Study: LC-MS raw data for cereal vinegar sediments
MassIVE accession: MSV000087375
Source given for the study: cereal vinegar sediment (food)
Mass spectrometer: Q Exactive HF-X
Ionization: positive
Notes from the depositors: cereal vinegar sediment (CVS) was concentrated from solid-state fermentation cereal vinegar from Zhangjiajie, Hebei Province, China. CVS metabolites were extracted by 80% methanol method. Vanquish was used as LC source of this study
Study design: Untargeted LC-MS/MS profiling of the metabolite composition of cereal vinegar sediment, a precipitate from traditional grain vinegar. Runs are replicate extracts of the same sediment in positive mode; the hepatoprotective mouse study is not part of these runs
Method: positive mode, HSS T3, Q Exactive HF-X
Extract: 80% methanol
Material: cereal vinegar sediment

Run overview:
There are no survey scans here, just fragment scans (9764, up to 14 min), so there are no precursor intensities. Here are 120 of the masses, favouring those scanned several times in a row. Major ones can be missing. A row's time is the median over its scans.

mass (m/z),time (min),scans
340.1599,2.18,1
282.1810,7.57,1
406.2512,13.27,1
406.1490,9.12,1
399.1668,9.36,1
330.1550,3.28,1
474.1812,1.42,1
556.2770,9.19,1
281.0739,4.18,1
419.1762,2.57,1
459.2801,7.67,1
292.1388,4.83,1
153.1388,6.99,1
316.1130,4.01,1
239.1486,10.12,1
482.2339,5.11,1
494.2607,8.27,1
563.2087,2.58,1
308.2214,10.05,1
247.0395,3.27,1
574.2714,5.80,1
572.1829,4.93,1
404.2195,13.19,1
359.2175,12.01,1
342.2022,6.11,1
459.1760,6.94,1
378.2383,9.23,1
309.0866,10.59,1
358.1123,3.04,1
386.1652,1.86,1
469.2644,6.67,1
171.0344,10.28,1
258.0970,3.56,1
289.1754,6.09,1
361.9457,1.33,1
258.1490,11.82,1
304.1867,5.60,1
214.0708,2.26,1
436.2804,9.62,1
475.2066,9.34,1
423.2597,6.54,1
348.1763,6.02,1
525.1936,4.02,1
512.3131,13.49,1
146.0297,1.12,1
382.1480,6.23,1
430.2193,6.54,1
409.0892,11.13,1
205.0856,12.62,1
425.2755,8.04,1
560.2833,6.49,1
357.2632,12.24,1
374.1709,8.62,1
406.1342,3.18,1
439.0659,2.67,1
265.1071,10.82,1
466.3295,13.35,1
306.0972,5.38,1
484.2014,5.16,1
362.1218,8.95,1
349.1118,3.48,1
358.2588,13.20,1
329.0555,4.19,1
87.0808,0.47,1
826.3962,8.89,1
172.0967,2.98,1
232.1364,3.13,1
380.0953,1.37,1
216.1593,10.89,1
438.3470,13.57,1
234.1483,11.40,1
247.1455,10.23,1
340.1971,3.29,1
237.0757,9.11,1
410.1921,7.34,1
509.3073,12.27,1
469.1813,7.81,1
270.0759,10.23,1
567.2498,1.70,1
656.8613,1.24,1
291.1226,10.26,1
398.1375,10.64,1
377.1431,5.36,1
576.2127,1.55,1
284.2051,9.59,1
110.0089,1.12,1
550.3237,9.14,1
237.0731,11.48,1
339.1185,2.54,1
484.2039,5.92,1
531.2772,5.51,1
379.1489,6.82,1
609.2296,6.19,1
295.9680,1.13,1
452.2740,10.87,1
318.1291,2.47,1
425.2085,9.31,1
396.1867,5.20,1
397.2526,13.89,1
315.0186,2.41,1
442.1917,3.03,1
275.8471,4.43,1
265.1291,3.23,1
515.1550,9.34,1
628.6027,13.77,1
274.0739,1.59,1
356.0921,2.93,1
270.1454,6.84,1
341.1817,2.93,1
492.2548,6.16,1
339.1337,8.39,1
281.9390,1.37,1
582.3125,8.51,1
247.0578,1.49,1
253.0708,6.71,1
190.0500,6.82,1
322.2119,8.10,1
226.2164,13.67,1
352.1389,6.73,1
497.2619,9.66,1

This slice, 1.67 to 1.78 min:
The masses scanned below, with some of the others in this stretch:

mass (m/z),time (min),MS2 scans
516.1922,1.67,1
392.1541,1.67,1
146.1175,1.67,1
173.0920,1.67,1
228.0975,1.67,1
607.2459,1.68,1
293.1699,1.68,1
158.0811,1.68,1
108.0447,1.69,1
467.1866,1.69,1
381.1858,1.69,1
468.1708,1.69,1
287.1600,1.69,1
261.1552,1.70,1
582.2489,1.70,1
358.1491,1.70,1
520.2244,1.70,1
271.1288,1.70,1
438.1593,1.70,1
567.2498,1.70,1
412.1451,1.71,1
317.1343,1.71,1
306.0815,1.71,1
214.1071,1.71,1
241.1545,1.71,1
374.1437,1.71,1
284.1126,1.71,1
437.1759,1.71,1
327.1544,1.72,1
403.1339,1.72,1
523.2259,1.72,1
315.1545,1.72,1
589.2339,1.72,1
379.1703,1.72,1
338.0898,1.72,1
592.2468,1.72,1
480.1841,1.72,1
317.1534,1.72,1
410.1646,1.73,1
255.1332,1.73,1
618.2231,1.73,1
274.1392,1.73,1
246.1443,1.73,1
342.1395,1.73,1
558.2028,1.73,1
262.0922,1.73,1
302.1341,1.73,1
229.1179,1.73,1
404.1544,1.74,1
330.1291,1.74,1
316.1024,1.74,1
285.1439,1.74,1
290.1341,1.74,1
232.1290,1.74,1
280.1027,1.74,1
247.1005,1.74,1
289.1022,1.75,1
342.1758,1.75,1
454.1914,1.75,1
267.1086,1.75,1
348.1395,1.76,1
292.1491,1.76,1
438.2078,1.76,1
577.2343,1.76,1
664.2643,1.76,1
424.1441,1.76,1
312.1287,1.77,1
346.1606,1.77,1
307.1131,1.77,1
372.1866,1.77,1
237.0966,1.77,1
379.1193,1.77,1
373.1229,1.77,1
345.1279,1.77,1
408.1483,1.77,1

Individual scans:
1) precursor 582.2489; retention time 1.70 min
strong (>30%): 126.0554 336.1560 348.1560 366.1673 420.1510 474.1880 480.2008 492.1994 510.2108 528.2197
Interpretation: Neutral losses: 3 H2O to 528.2197. By mass alone: 126.0554 C6H8NO2+.

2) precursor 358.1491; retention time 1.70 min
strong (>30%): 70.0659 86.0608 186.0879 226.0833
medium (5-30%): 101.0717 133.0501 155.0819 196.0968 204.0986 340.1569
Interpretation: Neutral losses: C6H10O5 to 196.0968. By mass alone: 155.0819 C7H11N2O2+, 133.0501 C5H9O4+, 101.0717 C4H9N2O+, 86.0608 C4H8NO+, 70.0659 C4H8N+. Possible markers: 70.0659 (proline immonium).

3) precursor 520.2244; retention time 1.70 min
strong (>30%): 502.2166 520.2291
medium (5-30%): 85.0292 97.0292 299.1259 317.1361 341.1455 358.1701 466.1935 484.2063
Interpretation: Neutral losses: H2O to 502.2166, 2 H2O to 484.2063. By mass alone: 97.0292 C5H5O2+, 85.0292 C4H5O2+.

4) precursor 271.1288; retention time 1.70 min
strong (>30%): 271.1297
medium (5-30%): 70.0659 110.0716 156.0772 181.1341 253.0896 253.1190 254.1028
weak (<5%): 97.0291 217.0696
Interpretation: Ion formula probably C12H19N2O5+.
Peak formulas, by exact mass:
- 70.0659 = C4H8N+
- 97.0291 = C5H5O2+
- 181.1341 = C10H17N2O+ (C2H2O4 lost)
- 253.1190 = C12H17N2O4+ (H2O lost)
- 254.1028 = C12H16NO5+ (NH3 lost)
- 271.1297 = C12H19N2O5+ precursor

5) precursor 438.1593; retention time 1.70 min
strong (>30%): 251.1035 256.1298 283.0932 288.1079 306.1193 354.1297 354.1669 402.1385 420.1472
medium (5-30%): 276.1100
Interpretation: Neutral losses: C5H8O4 to 306.1193.

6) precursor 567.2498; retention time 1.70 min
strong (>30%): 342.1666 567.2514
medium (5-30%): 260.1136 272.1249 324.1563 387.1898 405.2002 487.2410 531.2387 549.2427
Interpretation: Neutral losses: H2O to 549.2427, C6H10O5 to 405.2002, C6H12O6 to 387.1898. Formula candidates: C22H39N4O13+ 0.39.

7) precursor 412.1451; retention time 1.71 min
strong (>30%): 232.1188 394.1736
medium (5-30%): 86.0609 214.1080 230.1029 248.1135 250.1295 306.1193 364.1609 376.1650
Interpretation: By mass alone: 86.0609 C4H8NO+.

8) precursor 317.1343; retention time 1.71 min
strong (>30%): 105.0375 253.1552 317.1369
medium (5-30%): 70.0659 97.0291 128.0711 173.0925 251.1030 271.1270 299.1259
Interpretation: Neutral losses: H2O to 299.1259. By mass alone: 173.0925 C7H13N2O3+, 128.0711 C6H10NO2+, 97.0291 C5H5O2+, 70.0659 C4H8N+.

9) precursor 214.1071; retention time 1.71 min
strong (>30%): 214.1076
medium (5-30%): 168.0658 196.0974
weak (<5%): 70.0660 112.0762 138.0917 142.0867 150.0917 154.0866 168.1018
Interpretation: Composition C10H16NO4+; not identified further.
Peak formulas, by exact mass:
- 70.0660 = C4H8N+
- 112.0762 = C6H10NO+
- 138.0917 = C8H12NO+ (C2H4O3 lost)
- 142.0867 = C7H12NO2+ (C3H4O2 lost)
- 150.0917 = C9H12NO+ (CH2O2 + H2O lost)
- 154.0866 = C8H12NO2+ (C2H4O2 lost)
- 168.0658 = C8H10NO3+ (C2H6O lost)
- 168.1018 = C9H14NO2+ (CH2O2 lost)
- 196.0974 = C10H14NO3+ (H2O lost)
- 214.1076 = C10H16NO4+ precursor

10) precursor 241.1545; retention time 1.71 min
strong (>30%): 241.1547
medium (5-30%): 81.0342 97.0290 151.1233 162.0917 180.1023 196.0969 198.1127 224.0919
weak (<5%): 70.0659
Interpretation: Ion formula probably C12H21N2O3+.
Peak formulas, by exact mass:
- 70.0659 = C4H8N+
- 81.0342 = C5H5O+
- 97.0290 = C5H5O2+
- 151.1233 = C9H15N2+ (C3H6O3 lost)
- 162.0917 = C10H12NO+
- 180.1023 = C10H14NO2+ (C2H7NO lost)
- 196.0969 = C10H14NO3+ (C2H7N lost)
- 198.1127 = C10H16NO3+ (C2H5N lost)
- 241.1547 = C12H21N2O3+ precursor

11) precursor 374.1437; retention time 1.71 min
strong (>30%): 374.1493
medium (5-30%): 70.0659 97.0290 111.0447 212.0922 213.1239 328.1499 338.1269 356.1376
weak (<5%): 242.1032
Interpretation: Neutral losses: C5H8O4 to 242.1032, C6H10O5 to 212.0922. By mass alone: 111.0447 C6H7O2+, 97.0290 C5H5O2+, 70.0659 C4H8N+. Possible markers: 70.0659 (proline immonium).

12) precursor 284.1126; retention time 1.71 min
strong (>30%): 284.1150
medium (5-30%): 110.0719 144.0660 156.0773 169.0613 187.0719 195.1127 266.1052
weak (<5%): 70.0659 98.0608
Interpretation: By mass alone: 156.0773 C6H10N3O2+, 144.0660 C6H10NO3+, 110.0719 C5H8N3+, 98.0608 C5H8NO+, 70.0659 C4H8N+. Possible markers: 110.0719 (histidine immonium), 70.0659 (proline immonium).

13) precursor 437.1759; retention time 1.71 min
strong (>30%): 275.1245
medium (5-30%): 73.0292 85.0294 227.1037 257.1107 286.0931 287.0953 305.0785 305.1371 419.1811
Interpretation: Ion formula probably C17H29N2O11+.
Peak formulas, by exact mass:
- 73.0292 = C3H5O2+
- 85.0294 = C4H5O2+
- 227.1037 = C10H15N2O4+
- 275.1245 = C11H19N2O6+
- 286.0931 = C12H16NO7+
- 305.0785 = C14H13N2O6+

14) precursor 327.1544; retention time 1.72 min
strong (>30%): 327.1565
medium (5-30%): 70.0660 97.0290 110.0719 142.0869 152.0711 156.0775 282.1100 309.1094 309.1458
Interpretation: Ion formula probably C15H23N2O6+. Another ion of the same compound would help confirm this.
Peak formulas, by exact mass:
- 70.0660 = C4H8N+
- 97.0290 = C5H5O2+
- 142.0869 = C7H12NO2+
- 152.0711 = C8H10NO2+
- 309.1458 = C15H21N2O5+ (H2O lost)
- 327.1565 = C15H23N2O6+ precursor

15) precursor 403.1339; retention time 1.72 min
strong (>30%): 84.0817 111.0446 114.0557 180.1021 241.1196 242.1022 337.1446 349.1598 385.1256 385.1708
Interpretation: Neutral losses: H2O to 385.1256. By mass alone: 114.0557 C5H8NO2+, 111.0446 C6H7O2+, 84.0817 C5H10N+. Possible markers: 84.0817 (lysine or pipecolate immonium).

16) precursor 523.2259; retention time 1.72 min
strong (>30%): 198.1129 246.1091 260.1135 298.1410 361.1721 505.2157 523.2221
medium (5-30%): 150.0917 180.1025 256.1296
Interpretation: By mass alone: 150.0917 C9H12NO+. Formula candidates: C20H35N4O12+ 0.13.

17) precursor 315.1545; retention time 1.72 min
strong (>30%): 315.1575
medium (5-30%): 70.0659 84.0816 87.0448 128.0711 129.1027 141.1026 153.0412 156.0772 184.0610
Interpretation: By mass alone: 156.0772 C6H10N3O2+, 141.1026 C7H13N2O+, 129.1027 C6H13N2O+, 128.0711 C6H10NO2+, 87.0448 C4H7O2+, 84.0816 C5H10N+, 70.0659 C4H8N+. Possible markers: 84.0816 (lysine or pipecolate immonium), 70.0659 (proline immonium).

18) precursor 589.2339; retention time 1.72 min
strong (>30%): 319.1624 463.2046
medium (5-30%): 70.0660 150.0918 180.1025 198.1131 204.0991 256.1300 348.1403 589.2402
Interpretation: By mass alone: 150.0918 C9H12NO+, 70.0660 C4H8N+.

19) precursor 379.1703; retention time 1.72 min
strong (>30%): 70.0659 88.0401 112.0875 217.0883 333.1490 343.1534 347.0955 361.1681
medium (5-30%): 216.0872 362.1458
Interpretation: Neutral losses: NH3 to 362.1458. By mass alone: 112.0875 C5H10N3+, 88.0401 C3H6NO2+, 70.0659 C4H8N+. Possible markers: 70.0659 (proline immonium).

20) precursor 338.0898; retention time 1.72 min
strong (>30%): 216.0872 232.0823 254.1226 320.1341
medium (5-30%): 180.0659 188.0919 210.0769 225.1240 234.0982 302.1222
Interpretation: No confident match or formula.

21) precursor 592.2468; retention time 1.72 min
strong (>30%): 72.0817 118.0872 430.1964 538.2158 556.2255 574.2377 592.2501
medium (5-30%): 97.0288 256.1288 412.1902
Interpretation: Neutral losses: C6H10O5 to 430.1964. By mass alone: 118.0872 C5H12NO2+, 97.0288 C5H5O2+, 72.0817 C4H10N+.

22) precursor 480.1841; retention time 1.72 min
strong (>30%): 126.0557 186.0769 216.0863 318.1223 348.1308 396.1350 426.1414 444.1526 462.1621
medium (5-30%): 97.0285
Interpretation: Ion formula probably C18H30N3O12+. This scan alone may not settle the call.

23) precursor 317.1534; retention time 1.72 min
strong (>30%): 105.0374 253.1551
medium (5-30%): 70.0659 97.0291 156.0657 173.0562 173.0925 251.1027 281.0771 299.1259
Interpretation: By mass alone: 173.0925 C7H13N2O3+, 173.0562 C6H9N2O4+, 97.0291 C5H5O2+, 70.0659 C4H8N+. Possible markers: 70.0659 (proline immonium). Formula candidates: C14H25N2O4S+ 0.10.

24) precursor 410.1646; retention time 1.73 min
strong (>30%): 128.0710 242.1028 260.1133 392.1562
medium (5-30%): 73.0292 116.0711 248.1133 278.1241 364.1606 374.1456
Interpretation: Likely formula C16H27NO11 ([M+H]+, ion C16H28NO11+).
Peak formulas, by exact mass:
- 73.0292 = C3H5O2+
- 116.0711 = C5H10NO2+
- 128.0710 = C6H10NO2+
- 242.1028 = C11H16NO5+
- 248.1133 = C10H18NO6+
- 260.1133 = C11H18NO6+
- 278.1241 = C11H20NO7+
- 364.1606 = C15H26NO9+ (CH2O2 lost)
- 374.1456 = C16H24NO9+ (2 H2O lost)
- 392.1562 = C16H26NO10+ (H2O lost)

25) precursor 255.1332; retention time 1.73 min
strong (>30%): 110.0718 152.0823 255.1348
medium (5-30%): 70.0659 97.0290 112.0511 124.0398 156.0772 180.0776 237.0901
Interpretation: Ion formula probably C12H19N2O4+. This scan alone may not settle the call.
Peak formulas, by exact mass:
- 70.0659 = C4H8N+
- 97.0290 = C5H5O2+
- 124.0398 = C6H6NO2+
- 255.1348 = C12H19N2O4+ precursor

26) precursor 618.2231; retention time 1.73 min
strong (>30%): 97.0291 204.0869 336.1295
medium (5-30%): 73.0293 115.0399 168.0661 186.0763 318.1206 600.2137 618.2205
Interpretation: Likely formula C23H39NO18 ([M+H]+, ion C23H40NO18+).
Peak formulas, by exact mass:
- 73.0293 = C3H5O2+
- 97.0291 = C5H5O2+
- 115.0399 = C5H7O3+
- 168.0661 = C8H10NO3+
- 186.0763 = C8H12NO4+
- 204.0869 = C8H14NO5+
- 318.1206 = C13H20NO8+
- 336.1295 = C13H22NO9+
- 618.2205 = C23H40NO18+ precursor

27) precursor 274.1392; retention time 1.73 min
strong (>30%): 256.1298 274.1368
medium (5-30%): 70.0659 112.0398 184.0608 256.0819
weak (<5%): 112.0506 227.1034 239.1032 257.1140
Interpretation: Composition C11H20N3O5+; not identified further.
Peak formulas, by exact mass:
- 70.0659 = C4H8N+
- 112.0398 = C5H6NO2+
- 184.0608 = C8H10NO4+ (C3H10N2O lost)
- 239.1032 = C11H15N2O4+ (H2O + NH3 lost)
- 256.1298 = C11H18N3O4+ (H2O lost)

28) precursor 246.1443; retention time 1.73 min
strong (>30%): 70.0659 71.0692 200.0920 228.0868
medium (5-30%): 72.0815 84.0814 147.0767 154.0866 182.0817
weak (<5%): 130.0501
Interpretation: Ion formula probably C10H20N3O4+.
Peak formulas, by exact mass:
- 70.0659 = C4H8N+
- 72.0815 = C4H10N+
- 84.0814 = C5H10N+
- 130.0501 = C5H8NO3+
- 147.0767 = C5H11N2O3+ (C5H9NO lost)
- 154.0866 = C8H12NO2+ (C2H8N2O2 lost)
- 182.0817 = C9H12NO3+
- 200.0920 = C9H14NO4+ (CH6N2 lost)

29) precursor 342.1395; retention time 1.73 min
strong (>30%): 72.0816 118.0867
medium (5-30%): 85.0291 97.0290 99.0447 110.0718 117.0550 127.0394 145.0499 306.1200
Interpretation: Likely formula C12H23NO10 ([M+H]+, ion C12H24NO10+). Class: Carboxylic acids and derivatives.
Peak formulas, by exact mass:
- 72.0816 = C4H10N+
- 85.0291 = C4H5O2+
- 97.0290 = C5H5O2+
- 99.0447 = C5H7O2+
- 117.0550 = C5H9O3+
- 118.0867 = C5H12NO2+
- 127.0394 = C6H7O3+
- 145.0499 = C6H9O4+
- 306.1200 = C12H20NO8+ (2 H2O lost)

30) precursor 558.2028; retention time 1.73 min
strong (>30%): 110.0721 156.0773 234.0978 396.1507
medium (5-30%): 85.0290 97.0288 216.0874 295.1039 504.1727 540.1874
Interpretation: Neutral losses: 3 H2O to 504.1727, C6H10O5 to 396.1507, C12H20O10 to 234.0978. By mass alone: 156.0773 C6H10N3O2+, 110.0721 C5H8N3+, 97.0288 C5H5O2+, 85.0290 C4H5O2+. Possible markers: 110.0721 (histidine immonium).

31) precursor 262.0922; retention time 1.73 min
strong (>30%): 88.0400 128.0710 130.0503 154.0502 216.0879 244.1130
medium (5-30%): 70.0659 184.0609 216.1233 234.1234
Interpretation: Ion formula probably C10H16NO7+.
Peak formulas, by exact mass:
- 70.0659 = C4H8N+
- 88.0400 = C3H6NO2+
- 128.0710 = C6H10NO2+
- 130.0503 = C5H8NO3+
- 154.0502 = C7H8NO3+
- 184.0609 = C8H10NO4+ (C2H6O3 lost)
- 216.0879 = C9H14NO5+ (CH2O2 lost)

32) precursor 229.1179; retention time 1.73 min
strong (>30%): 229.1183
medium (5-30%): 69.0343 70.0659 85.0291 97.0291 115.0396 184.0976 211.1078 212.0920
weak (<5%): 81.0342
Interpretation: Composition C10H17N2O4+; not identified further.
Peak formulas, by exact mass:
- 69.0343 = C4H5O+
- 70.0659 = C4H8N+
- 81.0342 = C5H5O+
- 85.0291 = C4H5O2+
- 97.0291 = C5H5O2+
- 115.0396 = C5H7O3+
- 184.0976 = C9H14NO3+ (CH3NO lost)
- 211.1078 = C10H15N2O3+ (H2O lost)
- 212.0920 = C10H14NO4+ (NH3 lost)
- 229.1183 = C10H17N2O4+ precursor

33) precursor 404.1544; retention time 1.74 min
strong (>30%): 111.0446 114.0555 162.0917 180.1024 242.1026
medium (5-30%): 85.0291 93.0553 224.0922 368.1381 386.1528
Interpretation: Neutral losses: C6H10O5 to 242.1026, C6H12O6 to 224.0922. Formula candidates: C17H26NO10+ 0.88. Assuming C17H26NO10+: fragments: 242.1026 C11H16NO5+, 224.0922 C11H14NO4+, 180.1024 C10H14NO2+, 162.0917 C10H12NO+, 111.0446 C6H7O2+, 93.0553 C3H9O3+, 85.0291 C4H5O2+.

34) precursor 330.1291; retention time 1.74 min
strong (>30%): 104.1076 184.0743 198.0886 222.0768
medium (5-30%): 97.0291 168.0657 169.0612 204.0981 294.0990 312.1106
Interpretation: Neutral losses: C5H8O4 to 198.0886. Formula candidates: C13H20N3O7+ 0.66. The first would be C13H19N3O7 as [M+H]+. Assuming C13H20N3O7+: fragment formulas: 222.0768 C11H12NO4+, 204.0981 C7H14N3O4+, 198.0886 C8H12N3O3+, 169.0612 C7H9N2O3+, 168.0657 C8H10NO3+, 104.1076 C5H14NO+, 97.0291 C5H5O2+.

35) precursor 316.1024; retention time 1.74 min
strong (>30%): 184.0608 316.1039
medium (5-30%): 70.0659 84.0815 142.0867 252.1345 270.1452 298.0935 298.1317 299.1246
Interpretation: Likely formula C13H17NO8 ([M+H]+, ion C13H18NO8+). This scan alone may not settle the call.
Peak formulas, by exact mass:
- 70.0659 = C4H8N+
- 84.0815 = C5H10N+
- 142.0867 = C7H12NO2+
- 184.0608 = C8H10NO4+
- 298.0935 = C13H16NO7+ (H2O lost)
- 316.1039 = C13H18NO8+ precursor

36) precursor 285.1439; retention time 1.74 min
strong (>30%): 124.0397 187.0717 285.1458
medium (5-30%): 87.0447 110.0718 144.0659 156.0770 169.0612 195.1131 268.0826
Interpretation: Formula candidates: C13H21N2O5+ 0.79. The first would be C13H20N2O5 as [M+H]+. Assuming C13H21N2O5+: fragment formulas: 195.1131 C10H15N2O2+, 187.0717 C7H11N2O4+, 169.0612 C7H9N2O3+, 144.0659 C6H10NO3+, 124.0397 C6H6NO2+, 87.0447 C4H7O2+.

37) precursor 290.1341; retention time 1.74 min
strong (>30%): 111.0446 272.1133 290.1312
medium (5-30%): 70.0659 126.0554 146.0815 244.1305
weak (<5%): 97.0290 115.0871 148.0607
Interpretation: Neutral losses: CH2O2 to 244.1305. By mass alone: 146.0815 C6H12NO3+, 126.0554 C6H8NO2+, 115.0871 C5H11N2O+, 111.0446 C6H7O2+, 97.0290 C5H5O2+, 70.0659 C4H8N+. Possible markers: 70.0659 (proline immonium).

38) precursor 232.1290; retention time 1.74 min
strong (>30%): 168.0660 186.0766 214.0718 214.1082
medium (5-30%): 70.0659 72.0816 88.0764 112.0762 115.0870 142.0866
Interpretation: Likely formula C9H17N3O4 ([M+H]+, ion C9H18N3O4+).

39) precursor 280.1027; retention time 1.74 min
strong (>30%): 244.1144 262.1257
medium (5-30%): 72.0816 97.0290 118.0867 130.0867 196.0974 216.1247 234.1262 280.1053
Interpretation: Ion formula probably C10H18NO8+. Another ion of the same compound would help confirm this. Some main peaks are unassigned, so the spectrum may be mixed.

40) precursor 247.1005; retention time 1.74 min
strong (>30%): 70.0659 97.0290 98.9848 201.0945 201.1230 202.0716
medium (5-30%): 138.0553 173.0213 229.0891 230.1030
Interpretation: By mass alone: 97.0290 C5H5O2+.

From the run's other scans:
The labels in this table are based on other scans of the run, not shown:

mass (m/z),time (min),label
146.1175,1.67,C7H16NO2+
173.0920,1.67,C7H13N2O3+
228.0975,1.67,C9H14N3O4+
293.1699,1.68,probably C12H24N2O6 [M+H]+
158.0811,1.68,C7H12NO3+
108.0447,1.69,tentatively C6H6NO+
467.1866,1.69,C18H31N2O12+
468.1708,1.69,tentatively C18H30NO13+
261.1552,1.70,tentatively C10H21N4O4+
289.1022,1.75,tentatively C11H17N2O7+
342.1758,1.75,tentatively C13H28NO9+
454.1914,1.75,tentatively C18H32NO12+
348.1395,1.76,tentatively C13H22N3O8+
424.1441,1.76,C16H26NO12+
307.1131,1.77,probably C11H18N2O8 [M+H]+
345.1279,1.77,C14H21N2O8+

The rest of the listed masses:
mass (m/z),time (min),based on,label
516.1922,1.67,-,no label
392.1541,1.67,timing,probably [M+H-H2O]+ of the molecule that gives 410.1646 (C16H27NO11)
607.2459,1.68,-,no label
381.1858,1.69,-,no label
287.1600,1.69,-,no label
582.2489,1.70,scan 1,no label
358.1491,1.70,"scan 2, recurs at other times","no label (perhaps background, or a peak's tail)"
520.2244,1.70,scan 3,no label
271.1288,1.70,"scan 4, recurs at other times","tentatively C12H19N2O5+ (perhaps background, or a peak's tail)"
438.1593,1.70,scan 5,no label
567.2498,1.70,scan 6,no label
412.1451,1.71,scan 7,no label
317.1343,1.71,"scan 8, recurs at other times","no label (perhaps background, or a peak's tail)"
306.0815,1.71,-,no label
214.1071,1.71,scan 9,C10H16NO4+
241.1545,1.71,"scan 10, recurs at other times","tentatively C12H21N2O3+ (perhaps background, or a peak's tail)"
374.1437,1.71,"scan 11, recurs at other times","no label (perhaps background, or a peak's tail)"
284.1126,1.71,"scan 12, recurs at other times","no label (perhaps background, or a peak's tail)"
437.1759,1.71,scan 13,tentatively C17H29N2O11+
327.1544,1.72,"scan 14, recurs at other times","tentatively C15H23N2O6+ (perhaps background, or a peak's tail)"
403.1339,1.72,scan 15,no label
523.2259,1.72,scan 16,no label
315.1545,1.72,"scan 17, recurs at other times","no label (perhaps background, or a peak's tail)"
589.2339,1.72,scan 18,no label
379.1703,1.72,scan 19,no label
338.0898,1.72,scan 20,no label
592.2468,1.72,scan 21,no label
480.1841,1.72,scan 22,tentatively C18H30N3O12+
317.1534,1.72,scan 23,no label
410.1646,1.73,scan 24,probably C16H27NO11 [M+H]+
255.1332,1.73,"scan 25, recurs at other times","tentatively C12H19N2O4+ (perhaps background, or a peak's tail)"
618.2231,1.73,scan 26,probably C23H39NO18 [M+H]+
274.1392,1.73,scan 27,C11H20N3O5+
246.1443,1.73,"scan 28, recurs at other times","tentatively C10H20N3O4+ (perhaps background, or a peak's tail)"
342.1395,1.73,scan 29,probably C12H23NO10 [M+H]+
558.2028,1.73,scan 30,no label
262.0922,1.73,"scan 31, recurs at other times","tentatively C10H16NO7+ (perhaps background, or a peak's tail)"
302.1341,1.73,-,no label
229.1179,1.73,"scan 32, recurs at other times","C10H17N2O4+ (perhaps background, or a peak's tail)"
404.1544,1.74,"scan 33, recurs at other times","no label (perhaps background, or a peak's tail)"
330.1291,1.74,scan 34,no label
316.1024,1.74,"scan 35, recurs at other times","probably C13H17NO8 [M+H]+ (perhaps background, or a peak's tail)"
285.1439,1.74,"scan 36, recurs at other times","no label (perhaps background, or a peak's tail)"
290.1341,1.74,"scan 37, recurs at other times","no label (perhaps background, or a peak's tail)"
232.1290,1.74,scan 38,probably C9H17N3O4 [M+H]+
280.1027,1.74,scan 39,tentatively C10H18NO8+ (the spectrum may be mixed)
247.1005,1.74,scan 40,no label
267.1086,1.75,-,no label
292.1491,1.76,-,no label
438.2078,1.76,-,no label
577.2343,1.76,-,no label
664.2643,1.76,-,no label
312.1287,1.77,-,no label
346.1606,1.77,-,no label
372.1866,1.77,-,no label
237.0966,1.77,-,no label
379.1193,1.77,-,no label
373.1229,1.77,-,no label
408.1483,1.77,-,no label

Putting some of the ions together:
- At 1.73 min, 2 masses probably come from one molecule, C16H27NO11: 410.1646 [M+H]+ and 392.1541 [M+H-H2O]+.